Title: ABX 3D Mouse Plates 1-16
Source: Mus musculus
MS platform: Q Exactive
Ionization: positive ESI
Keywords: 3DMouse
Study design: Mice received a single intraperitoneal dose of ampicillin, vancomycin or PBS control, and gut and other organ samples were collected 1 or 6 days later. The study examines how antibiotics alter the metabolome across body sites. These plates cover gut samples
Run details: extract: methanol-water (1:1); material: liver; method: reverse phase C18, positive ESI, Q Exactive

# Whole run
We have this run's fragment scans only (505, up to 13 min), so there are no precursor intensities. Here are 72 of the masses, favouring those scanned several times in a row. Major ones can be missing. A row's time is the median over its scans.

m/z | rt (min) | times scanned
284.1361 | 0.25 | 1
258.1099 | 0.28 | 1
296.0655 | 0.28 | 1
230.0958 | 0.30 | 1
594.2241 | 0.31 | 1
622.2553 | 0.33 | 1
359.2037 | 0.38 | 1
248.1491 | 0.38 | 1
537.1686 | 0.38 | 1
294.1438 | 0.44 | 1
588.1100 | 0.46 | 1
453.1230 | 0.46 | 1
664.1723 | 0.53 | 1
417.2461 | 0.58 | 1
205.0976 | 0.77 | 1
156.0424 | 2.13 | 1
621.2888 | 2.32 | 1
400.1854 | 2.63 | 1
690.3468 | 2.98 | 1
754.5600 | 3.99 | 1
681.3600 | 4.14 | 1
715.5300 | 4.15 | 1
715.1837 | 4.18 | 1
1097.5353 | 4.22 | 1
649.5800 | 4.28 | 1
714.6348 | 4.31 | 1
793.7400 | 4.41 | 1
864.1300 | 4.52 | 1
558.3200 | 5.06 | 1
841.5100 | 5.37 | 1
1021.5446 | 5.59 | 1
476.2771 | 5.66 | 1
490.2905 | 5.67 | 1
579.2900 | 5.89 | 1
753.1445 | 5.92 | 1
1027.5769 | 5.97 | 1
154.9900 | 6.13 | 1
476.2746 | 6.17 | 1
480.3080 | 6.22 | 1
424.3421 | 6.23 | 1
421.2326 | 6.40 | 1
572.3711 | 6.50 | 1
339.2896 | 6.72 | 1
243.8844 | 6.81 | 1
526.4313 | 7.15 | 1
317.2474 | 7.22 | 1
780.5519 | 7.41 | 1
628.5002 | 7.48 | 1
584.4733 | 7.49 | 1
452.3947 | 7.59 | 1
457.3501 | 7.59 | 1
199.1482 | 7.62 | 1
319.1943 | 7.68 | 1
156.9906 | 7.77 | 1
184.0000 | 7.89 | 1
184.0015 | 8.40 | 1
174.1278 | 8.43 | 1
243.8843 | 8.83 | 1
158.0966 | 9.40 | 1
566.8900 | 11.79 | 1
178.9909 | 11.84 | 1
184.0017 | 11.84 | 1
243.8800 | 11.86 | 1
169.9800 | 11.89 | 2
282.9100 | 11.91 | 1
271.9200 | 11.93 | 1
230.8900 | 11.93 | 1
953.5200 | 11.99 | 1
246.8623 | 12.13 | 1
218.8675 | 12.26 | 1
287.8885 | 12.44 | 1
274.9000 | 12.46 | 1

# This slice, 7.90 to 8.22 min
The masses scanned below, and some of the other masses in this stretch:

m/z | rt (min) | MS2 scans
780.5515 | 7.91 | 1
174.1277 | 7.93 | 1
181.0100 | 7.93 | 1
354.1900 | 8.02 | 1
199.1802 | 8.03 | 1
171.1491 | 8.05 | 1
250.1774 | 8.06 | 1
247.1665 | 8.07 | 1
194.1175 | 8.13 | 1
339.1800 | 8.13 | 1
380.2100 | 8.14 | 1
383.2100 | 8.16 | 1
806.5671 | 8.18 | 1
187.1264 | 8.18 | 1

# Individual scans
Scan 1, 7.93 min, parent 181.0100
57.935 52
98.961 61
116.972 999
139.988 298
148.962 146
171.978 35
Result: Likely inorganic or metal-containing ion.

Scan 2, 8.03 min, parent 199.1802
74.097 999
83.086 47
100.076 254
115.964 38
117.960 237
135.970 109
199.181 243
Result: Ion C11H23N2O+, likely [M+H]+ of C11H22N2O; structure open. Likely class: Organic carbonic acids and derivatives.
Possible structures for C11H22N2O [M+H]+ (probability): 3-cyclohexyl-1,1-diethylurea, CCN(CC)C(=O)NC1CCCCC1 (0.49); other (0.51)
Peak assignments: 74.097 C4H12N+ (loss of C7H11NO); 83.086 C6H11+ (loss of C5H12N2O); 100.076 C5H10NO+ (loss of C6H13N); 199.181 precursor

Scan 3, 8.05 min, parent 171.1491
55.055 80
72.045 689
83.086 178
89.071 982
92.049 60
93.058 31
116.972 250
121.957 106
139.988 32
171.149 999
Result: [M+H]+ of C9H18N2O; best candidate, uncertain: 3-Cyclohexyl-1,1-dimethylurea, CN(C)C(=O)NC1CCCCC1.
Possible structures for C9H18N2O [M+H]+ (probability): 3-Cyclohexyl-1,1-dimethylurea, CN(C)C(=O)NC1CCCCC1 (0.58); other (0.42)
Peak assignments: 55.055 C4H7+ (loss of C5H12N2O); 72.045 C3H6NO+ (loss of C6H13N); 83.086 C6H11+ (loss of C3H8N2O); 89.071 C3H9N2O+ (loss of C6H10); 92.049 C6H6N+; 171.149 precursor

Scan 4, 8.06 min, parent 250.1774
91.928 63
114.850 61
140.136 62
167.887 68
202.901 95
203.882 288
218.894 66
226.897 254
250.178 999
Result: Ion formula C13H25NNaO2+; adduct and structure open. This ion alone may not settle the call.

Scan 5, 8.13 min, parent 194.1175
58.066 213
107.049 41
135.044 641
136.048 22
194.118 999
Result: [M]+ of C11H16NO2; best candidate, uncertain: (4-carboxyphenyl)methyl-trimethylazanium, C[N+](C)(C)Cc1ccc(C(=O)O)cc1.
Possible structures for C11H16NO2 [M]+ (probability): (4-carboxyphenyl)methyl-trimethylazanium, C[N+](C)(C)Cc1ccc(C(=O)O)cc1 (0.58); (3-carboxyphenyl)methyl-trimethylazanium, C[N+](C)(C)Cc1cccc(C(=O)O)c1 (0.06); other (0.36)
Peak assignments: 58.066 C3H8N+ (loss of C8H8O2); 107.049 C7H7O+ (loss of C4H9NO); 135.044 C8H7O2+ (loss of C3H9N); 194.118 precursor

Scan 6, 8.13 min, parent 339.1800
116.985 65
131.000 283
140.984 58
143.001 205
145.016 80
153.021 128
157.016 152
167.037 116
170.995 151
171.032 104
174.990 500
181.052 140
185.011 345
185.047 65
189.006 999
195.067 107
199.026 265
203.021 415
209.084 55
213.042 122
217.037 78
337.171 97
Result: Likely metal adduct ion.

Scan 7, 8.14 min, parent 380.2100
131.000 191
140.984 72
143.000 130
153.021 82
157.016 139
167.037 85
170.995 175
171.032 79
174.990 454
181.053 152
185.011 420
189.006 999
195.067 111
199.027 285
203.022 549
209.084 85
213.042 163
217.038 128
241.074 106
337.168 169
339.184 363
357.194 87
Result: Likely metal adduct ion.

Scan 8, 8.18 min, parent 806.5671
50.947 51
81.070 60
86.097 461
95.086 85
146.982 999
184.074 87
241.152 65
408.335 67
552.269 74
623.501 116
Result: Tentative composition C44H82NNaO8P+.
Peak assignments: 81.070 C6H9+; 86.097 C5H12N+; 95.086 C7H11+; 146.982 C2H5NaO4P+; 552.269 C26H44NNaO8P+

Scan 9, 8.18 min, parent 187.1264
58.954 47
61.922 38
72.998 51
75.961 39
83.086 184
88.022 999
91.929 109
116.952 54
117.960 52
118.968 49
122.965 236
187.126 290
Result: Ion C9H19N2S+, likely [M+H]+ of C9H18N2S; structure open. A better scan would help confirm this.
Possible structures for C9H18N2S [M+H]+ (probability): 3-cyclohexyl-1,1-dimethylthiourea, CN(C)C(=S)NC1CCCCC1 (0.44); other (0.56)
Peak assignments: 83.086 C6H11+ (loss of C3H8N2S); 88.022 C3H6NS+ (loss of C6H13N); 187.126 precursor

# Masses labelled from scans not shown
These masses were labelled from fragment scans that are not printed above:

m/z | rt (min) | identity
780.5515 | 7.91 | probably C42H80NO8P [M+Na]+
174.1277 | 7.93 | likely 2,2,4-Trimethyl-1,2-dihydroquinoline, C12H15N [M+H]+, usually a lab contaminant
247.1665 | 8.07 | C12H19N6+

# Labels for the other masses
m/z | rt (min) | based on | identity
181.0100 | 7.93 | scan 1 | probably an inorganic or metal-containing ion
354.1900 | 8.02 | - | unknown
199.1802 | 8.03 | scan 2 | probably C11H22N2O [M+H]+
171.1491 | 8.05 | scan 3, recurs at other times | tentatively 3-Cyclohexyl-1,1-dimethylurea, C9H18N2O [M+H]+ (perhaps background, or a peak's tail)
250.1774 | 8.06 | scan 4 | probably C13H25NNaO2+
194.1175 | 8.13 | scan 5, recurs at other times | tentatively (4-carboxyphenyl)methyl-trimethylazanium, C11H16NO2 [M]+, usually a lab contaminant (perhaps background, or a peak's tail)
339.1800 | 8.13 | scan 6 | probably a metal adduct ion
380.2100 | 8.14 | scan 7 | probably a metal adduct ion
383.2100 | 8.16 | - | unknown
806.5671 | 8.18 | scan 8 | tentatively C44H82NNaO8P+
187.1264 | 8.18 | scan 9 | probably C9H18N2S [M+H]+